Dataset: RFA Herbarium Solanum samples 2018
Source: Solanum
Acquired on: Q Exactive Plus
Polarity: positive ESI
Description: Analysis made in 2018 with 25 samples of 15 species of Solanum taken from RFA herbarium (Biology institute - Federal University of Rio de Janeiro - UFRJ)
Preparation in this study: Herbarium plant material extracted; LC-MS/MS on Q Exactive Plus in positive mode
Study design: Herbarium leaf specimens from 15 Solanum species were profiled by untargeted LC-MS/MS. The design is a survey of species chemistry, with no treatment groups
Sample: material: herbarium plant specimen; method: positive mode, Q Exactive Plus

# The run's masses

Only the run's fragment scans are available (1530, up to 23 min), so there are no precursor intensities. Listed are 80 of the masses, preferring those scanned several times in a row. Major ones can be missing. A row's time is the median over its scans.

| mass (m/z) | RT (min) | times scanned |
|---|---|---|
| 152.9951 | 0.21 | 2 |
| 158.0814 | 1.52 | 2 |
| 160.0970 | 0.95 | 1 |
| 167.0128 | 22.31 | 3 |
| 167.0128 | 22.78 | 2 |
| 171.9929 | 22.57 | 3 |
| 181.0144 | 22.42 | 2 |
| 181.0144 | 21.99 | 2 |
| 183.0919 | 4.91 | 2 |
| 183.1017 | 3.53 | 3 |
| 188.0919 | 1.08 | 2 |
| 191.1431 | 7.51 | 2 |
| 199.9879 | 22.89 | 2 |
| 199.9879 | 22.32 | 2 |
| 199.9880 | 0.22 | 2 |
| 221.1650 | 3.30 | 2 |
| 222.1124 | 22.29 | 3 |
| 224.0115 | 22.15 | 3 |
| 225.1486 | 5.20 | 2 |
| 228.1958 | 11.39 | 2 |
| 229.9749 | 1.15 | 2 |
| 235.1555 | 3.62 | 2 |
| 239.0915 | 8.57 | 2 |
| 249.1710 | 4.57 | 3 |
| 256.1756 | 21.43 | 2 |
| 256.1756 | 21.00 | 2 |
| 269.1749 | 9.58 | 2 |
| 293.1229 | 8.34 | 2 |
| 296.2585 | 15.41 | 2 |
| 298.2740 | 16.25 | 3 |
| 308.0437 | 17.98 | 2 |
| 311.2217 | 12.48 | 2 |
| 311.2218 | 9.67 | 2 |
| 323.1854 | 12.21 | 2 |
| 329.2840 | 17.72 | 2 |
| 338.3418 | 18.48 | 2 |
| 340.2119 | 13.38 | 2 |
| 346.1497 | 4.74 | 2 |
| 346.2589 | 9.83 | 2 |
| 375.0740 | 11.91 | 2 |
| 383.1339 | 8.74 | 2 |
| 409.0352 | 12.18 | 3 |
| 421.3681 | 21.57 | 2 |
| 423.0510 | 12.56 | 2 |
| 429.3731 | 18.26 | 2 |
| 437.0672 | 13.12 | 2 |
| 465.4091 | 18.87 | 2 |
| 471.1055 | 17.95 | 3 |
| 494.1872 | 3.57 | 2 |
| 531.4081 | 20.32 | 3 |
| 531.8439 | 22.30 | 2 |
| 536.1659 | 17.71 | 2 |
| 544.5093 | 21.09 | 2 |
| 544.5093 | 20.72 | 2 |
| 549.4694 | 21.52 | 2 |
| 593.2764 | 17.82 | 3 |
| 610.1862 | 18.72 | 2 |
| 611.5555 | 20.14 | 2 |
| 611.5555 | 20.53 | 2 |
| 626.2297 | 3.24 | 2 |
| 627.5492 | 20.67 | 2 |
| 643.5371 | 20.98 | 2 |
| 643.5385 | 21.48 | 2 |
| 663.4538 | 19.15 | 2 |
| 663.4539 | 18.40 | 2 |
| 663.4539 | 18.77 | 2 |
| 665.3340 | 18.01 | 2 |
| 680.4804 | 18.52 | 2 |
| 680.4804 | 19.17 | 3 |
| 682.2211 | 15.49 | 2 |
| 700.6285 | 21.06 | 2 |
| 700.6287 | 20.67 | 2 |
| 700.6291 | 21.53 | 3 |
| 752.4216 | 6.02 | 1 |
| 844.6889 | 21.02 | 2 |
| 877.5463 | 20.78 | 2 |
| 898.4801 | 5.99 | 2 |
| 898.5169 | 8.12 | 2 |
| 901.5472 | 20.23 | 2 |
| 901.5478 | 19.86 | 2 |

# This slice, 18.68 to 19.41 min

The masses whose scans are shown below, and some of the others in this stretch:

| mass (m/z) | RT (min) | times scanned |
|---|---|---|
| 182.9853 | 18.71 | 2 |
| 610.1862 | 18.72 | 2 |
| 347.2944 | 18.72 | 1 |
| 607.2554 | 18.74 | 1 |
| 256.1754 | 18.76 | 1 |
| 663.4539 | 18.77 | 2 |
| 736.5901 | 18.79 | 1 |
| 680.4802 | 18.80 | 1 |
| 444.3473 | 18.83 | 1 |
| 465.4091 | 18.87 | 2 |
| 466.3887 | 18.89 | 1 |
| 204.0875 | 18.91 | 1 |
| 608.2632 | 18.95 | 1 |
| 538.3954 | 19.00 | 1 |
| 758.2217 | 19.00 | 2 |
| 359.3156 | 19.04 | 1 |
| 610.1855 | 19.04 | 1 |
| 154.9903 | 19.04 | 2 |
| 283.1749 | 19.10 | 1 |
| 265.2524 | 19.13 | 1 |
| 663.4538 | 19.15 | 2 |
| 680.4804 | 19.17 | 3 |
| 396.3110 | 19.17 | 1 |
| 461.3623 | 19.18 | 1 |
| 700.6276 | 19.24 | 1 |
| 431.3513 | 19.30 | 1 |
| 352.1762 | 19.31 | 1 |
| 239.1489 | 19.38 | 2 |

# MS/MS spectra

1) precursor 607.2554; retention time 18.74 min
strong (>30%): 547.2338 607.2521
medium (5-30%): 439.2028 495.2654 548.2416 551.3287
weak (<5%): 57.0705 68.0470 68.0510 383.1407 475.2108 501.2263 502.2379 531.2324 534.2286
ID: Ion C35H35N4O6+, likely [M+H]+ of C35H34N4O6; structure open. Class: Tetrapyrroles and derivatives.
Fragment ions: 607.2521 precursor; 548.2416 C33H32N4O4+•; 547.2338 C33H31N4O4+; 534.2286 C34H32NO5+; 502.2379 C34H32NO3+; 495.2654 C32H35N2O3+; 475.2108 C29H31O6+; 439.2028 C28H27N2O3+; 383.1407 C27H17N3+•

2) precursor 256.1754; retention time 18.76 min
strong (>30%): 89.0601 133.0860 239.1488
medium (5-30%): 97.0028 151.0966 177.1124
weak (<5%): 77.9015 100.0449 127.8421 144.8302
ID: Likely pentaethylene glycol, OCCOCCOCCOCCOCCO or a close isomer (C10H22O6, [M+NH4]+). Class: Organooxygen compounds.
Chance of each structure for C10H22O6 [M+NH4]+: pentaethylene glycol, OCCOCCOCCOCCOCCO 45%; other 55%
Fragment ions: 239.1488 C10H23O6+; 177.1124 C8H17O4+; 151.0966 C6H15O4+; 133.0860 C6H13O3+; 89.0601 C4H9O2+

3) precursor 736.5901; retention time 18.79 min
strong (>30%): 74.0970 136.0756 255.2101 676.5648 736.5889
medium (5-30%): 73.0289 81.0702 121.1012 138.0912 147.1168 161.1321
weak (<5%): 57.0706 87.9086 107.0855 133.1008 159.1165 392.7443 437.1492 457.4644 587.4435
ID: Fragments with one fitting formula: 161.1321 C12H17+, 147.1168 C11H15+, 138.0912 C8H12NO+, 136.0756 C8H10NO+, 121.1012 C9H13+, 81.0702 C6H9+, 73.0289 C3H5O2+. Formula: undetermined. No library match.

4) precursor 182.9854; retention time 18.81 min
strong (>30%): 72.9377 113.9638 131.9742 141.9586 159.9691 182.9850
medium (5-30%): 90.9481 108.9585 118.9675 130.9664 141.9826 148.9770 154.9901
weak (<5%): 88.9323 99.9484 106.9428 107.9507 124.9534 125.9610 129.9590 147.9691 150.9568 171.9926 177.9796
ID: Likely inorganic or metal-containing ion.

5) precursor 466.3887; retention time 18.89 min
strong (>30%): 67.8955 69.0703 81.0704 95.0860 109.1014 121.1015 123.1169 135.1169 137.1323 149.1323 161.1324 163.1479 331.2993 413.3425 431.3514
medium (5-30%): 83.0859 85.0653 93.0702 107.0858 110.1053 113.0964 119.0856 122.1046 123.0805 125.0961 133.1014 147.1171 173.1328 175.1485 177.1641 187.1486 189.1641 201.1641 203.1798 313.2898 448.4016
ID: Ion formula probably C28H52NO4+.
Fragment ions: 431.3514 C28H47O3+; 413.3425 C28H45O2+; 331.2993 C23H39O+; 203.1798 C15H23+; 201.1641 C15H21+; 189.1641 C14H21+; 187.1486 C14H19+; 177.1641 C13H21+; 175.1485 C13H19+; 173.1328 C13H17+; 163.1479 C12H19+; 161.1324 C12H17+; 149.1323 C11H17+; 147.1171 C11H15+; 137.1323 C10H17+; 135.1169 C10H15+; 133.1014 C10H13+; 125.0961 C8H13O+; 123.1169 C9H15+; 123.0805 C8H11O+; 121.1015 C9H13+; 119.0856 C9H11+; 113.0964 C7H13O+; 109.1014 C8H13+; 107.0858 C8H11+; 95.0860 C7H11+; 93.0702 C7H9+; 85.0653 C5H9O+; 83.0859 C6H11+; 81.0704 C6H9+; 69.0703 C5H9+

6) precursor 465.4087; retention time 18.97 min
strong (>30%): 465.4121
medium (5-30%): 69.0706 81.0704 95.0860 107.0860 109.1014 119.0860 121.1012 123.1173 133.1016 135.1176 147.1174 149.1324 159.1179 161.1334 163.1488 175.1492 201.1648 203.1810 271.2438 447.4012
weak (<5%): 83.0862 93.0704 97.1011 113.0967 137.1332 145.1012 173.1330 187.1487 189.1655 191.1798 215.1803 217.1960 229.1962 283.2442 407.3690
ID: Ranked ion formulas (unconfirmed): C33H53O+ 0.86. Under C33H53O+: assigned product ions: 217.1960 C16H25+, 215.1803 C16H23+, 201.1648 C15H21+, 191.1798 C14H23+, 187.1487 C14H19+, 175.1492 C13H19+, 173.1330 C13H17+, 163.1488 C12H19+, 161.1334 C12H17+, 149.1324 C11H17+, 147.1174 C11H15+, 145.1012 C11H13+, 137.1332 C10H17+, 135.1176 C10H15+, 133.1016 C10H13+, 123.1173 C9H15+, 121.1012 C9H13+, 119.0860 C9H11+, 113.0967 C7H13O+, 109.1014 C8H13+, 107.0860 C8H11+, 97.1011 C7H13+, 95.0860 C7H11+, 93.0704 C7H9+, 83.0862 C6H11+, 81.0704 C6H9+, 69.0706 C5H9+. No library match.

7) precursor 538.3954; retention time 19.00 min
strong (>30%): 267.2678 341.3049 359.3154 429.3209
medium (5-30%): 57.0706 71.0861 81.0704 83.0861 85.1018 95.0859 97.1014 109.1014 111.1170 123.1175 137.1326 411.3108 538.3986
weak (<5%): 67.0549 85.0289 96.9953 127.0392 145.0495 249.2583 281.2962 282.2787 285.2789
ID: Likely the lipid MGMG 18:0 (C27H52O9, [M+NH4]+).
Fragment ions: 538.3986 precursor; 429.3209 C24H45O6+; 411.3108 C24H43O5+; 359.3154 C21H43O4+; 341.3049 C21H41O3+; 285.2789 C18H37O2+; 267.2678 C18H35O+; 137.1326 C10H17+; 123.1175 C9H15+; 111.1170 C8H15+; 109.1014 C8H13+; 97.1014 C7H13+; 95.0859 C7H11+; 85.1018 C6H13+; 85.0289 C4H5O2+; 83.0861 C6H11+; 81.0704 C6H9+; 71.0861 C5H11+; 57.0706 C4H9+

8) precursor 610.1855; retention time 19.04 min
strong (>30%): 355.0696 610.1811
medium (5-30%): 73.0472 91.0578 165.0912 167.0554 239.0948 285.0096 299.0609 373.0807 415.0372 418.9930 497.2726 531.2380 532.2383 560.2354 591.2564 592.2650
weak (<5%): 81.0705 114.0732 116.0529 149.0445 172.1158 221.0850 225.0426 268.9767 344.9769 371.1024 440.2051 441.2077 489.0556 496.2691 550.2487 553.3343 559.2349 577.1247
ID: Likely siloxane background ion.

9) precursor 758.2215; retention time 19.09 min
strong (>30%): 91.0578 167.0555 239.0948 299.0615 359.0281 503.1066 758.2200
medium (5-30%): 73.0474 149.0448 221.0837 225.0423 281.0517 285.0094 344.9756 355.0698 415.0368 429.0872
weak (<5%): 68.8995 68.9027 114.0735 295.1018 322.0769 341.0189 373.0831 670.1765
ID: Likely siloxane background ion.

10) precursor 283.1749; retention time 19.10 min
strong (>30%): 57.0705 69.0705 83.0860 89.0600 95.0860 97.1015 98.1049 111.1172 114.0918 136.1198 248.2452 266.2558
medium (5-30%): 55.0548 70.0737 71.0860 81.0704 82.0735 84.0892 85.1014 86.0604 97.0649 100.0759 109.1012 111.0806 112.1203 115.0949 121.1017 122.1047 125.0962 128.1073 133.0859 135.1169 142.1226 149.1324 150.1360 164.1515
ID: The ion is C12H27O7+. A better scan would help confirm this.
Fragment ions: 149.1324 C11H17+; 135.1169 C10H15+; 133.0859 C6H13O3+; 125.0962 C8H13O+; 121.1017 C9H13+; 111.1172 C8H15+; 111.0806 C7H11O+; 109.1012 C8H13+; 97.1015 C7H13+; 97.0649 C6H9O+; 95.0860 C7H11+; 89.0600 C4H9O2+; 85.1014 C6H13+; 83.0860 C6H11+; 81.0704 C6H9+; 71.0860 C5H11+; 69.0705 C5H9+; 57.0705 C4H9+; 55.0548 C4H7+

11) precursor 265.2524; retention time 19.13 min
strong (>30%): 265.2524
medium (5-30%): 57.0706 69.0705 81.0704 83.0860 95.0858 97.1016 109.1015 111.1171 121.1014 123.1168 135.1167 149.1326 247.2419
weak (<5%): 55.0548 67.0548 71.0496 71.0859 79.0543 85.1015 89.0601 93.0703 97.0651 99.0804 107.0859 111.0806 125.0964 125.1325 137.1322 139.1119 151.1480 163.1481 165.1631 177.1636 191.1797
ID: The ion is C18H33O+. Class: Fatty Acyls.
Fragment ions: 265.2524 precursor; 247.2419 C18H31+; 191.1797 C14H23+; 177.1636 C13H21+; 165.1631 C12H21+; 163.1481 C12H19+; 151.1480 C11H19+; 149.1326 C11H17+; 139.1119 C9H15O+; 137.1322 C10H17+; 135.1167 C10H15+; 125.1325 C9H17+; 125.0964 C8H13O+; 123.1168 C9H15+; 121.1014 C9H13+; 111.1171 C8H15+; 111.0806 C7H11O+; 109.1015 C8H13+; 107.0859 C8H11+; 99.0804 C6H11O+; 97.1016 C7H13+; 97.0651 C6H9O+; 95.0858 C7H11+; 93.0703 C7H9+; 85.1015 C6H13+; 83.0860 C6H11+; 81.0704 C6H9+; 79.0543 C6H7+; 71.0859 C5H11+; 71.0496 C4H7O+; 69.0705 C5H9+; 67.0548 C5H7+; 57.0706 C4H9+; 55.0548 C4H7+

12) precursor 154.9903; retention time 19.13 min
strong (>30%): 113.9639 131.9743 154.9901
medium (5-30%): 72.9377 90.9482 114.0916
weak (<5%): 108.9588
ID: Likely inorganic or metal-containing ion.

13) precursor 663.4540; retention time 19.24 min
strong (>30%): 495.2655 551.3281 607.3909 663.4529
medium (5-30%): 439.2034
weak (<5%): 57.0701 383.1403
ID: [M+H]+ of Tris(2,4-di-tert-butylphenyl)phosphate (C42H63O4P); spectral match. CC(C)(C)c1ccc(OP(=O)(Oc2ccc(C(C)(C)C)cc2C(C)(C)C)Oc2ccc(C(C)(C)C)cc2C(C)(C)C)c(C(C)(C)C)c1. Class: Organic acids and derivatives > Organic phosphoric acids and derivatives.
Fragment ions: 663.4529 precursor; 607.3909 C38H56O4P+; 551.3281 C34H48O4P+; 495.2655 C30H40O4P+; 439.2034 C26H32O4P+; 383.1403 C22H24O4P+

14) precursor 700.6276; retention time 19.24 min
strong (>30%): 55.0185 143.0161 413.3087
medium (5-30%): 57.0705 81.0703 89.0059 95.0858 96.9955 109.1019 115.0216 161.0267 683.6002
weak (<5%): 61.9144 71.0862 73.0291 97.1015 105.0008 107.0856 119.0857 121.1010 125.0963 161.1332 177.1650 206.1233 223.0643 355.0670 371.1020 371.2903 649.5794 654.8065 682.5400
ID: Ion formula probably C42H86NO4S+.
Fragment ions: 683.6002 C42H83O4S+; 161.0267 C6H9O3S+; 143.0161 C6H7O2S+; 121.1010 C9H13+; 115.0216 C5H7OS+; 109.1019 C8H13+; 105.0008 C3H5O2S+; 96.9955 CH5O3S+; 95.0858 C7H11+; 89.0059 C3H5OS+; 81.0703 C6H9+; 71.0862 C5H11+; 57.0705 C4H9+; 55.0185 C3H3O+

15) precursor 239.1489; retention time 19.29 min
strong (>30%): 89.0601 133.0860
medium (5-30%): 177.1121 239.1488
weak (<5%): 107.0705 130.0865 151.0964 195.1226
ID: Likely pentaethylene glycol, OCCOCCOCCOCCOCCO (C10H22O6, [M+H]+). Class: Organooxygen compounds.
Chance of each structure for C10H22O6 [M+H]+: pentaethylene glycol, OCCOCCOCCOCCOCCO 90%; other 10%
Fragment ions: 239.1488 precursor; 177.1121 C8H17O4+ (piece *CCOCCOCCOCCO); 151.0964 C6H15O4+ (piece *OCCOCCOCCO); 133.0860 C6H13O3+ (piece *CCOCCOCCO); 89.0601 C4H9O2+ (piece *CCOCCO)

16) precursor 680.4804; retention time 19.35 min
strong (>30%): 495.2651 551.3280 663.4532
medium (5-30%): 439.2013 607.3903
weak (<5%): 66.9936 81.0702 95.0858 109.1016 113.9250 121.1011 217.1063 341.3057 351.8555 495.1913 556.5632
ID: Elutes with scan 13, and the two masses fit one molecule, C42H63O4P, as [M+H]+ there and [M+NH4]+ here. Likely Tris(2,4-di-tert-butylphenyl)phosphate, CC(C)(C)c1ccc(OP(=O)(Oc2ccc(C(C)(C)C)cc2C(C)(C)C)Oc2ccc(C(C)(C)C)cc2C(C)(C)C)c(C(C)(C)C)c1 (C42H63O4P, [M+NH4]+). Class: Organic phosphoric acids and derivatives.
Chance of each structure for C42H63O4P [M+NH4]+: Tris(2,4-di-tert-butylphenyl)phosphate, CC(C)(C)c1ccc(OP(=O)(Oc2ccc(C(C)(C)C)cc2C(C)(C)C)Oc2ccc(C(C)(C)C)cc2C(C)(C)C)c(C(C)(C)C)c1 72%; tris(3,5-ditert-butylphenyl) phosphate, CC(C)(C)c1cc(OP(=O)(Oc2cc(C(C)(C)C)cc(C(C)(C)C)c2)Oc2cc(C(C)(C)C)cc(C(C)(C)C)c2)cc(C(C)(C)C)c1 4%; other 24%
Fragment ions: 663.4532 C42H64O4P+; 607.3903 C38H56O4P+; 551.3280 C34H48O4P+; 495.2651 C30H40O4P+

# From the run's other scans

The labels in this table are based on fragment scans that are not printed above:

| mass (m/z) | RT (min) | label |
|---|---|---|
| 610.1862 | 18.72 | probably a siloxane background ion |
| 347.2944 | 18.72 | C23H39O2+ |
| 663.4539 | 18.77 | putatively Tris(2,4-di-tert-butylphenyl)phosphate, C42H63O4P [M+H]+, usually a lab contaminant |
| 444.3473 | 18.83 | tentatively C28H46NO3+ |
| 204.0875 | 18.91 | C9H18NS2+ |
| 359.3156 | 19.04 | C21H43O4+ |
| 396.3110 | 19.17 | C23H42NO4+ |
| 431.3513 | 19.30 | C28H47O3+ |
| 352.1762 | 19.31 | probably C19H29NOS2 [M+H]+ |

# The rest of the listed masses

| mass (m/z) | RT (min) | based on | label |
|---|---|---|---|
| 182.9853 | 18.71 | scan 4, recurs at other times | probably an inorganic or metal-containing ion (perhaps background, or a peak's tail) |
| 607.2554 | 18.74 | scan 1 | probably C35H34N4O6 [M+H]+ |
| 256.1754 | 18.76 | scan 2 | likely pentaethylene glycol or an isomer, C10H22O6 [M+NH4]+, usually a lab contaminant |
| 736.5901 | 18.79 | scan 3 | no label |
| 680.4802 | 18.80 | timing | probably [M+NH4]+ of the molecule that gives 663.4539 (putatively Tris(2,4-di-tert-butylphenyl)phosphate), usually a lab contaminant |
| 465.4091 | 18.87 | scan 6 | no label |
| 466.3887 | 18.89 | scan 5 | tentatively C28H52NO4+ |
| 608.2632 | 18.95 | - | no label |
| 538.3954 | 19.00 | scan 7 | likely MGMG 18:0, C27H52O9 [M+NH4]+ |
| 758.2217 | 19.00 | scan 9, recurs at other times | probably a siloxane background ion (perhaps background, or a peak's tail) |
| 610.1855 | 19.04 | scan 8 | probably a siloxane background ion |
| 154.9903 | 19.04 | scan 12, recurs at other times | probably an inorganic or metal-containing ion (perhaps background, or a peak's tail) |
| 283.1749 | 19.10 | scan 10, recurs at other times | probably C12H27O7+ (perhaps background, or a peak's tail) |
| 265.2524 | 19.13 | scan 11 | C18H33O+ |
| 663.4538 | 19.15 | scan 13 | putatively Tris(2,4-di-tert-butylphenyl)phosphate, C42H63O4P [M+H]+, usually a lab contaminant |
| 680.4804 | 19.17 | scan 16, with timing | probably [M+NH4]+ of the molecule that gives 663.4538 (putatively Tris(2,4-di-tert-butylphenyl)phosphate), usually a lab contaminant |
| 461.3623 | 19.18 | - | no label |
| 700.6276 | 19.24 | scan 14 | tentatively C42H86NO4S+ |
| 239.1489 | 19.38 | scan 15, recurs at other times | likely pentaethylene glycol, C10H22O6 [M+H]+, usually a lab contaminant (perhaps background, or a peak's tail) |

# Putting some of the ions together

- At 18.77 min, 2 masses probably come from one molecule, putatively Tris(2,4-di-tert-butylphenyl)phosphate (C42H63O4P), usually a lab contaminant: 663.4539 [M+H]+ and 680.4802 [M+NH4]+.
- At 19.15 min, 2 masses probably come from one molecule, putatively Tris(2,4-di-tert-butylphenyl)phosphate (C42H63O4P), usually a lab contaminant: 663.4538 [M+H]+ and 680.4804 [M+NH4]+.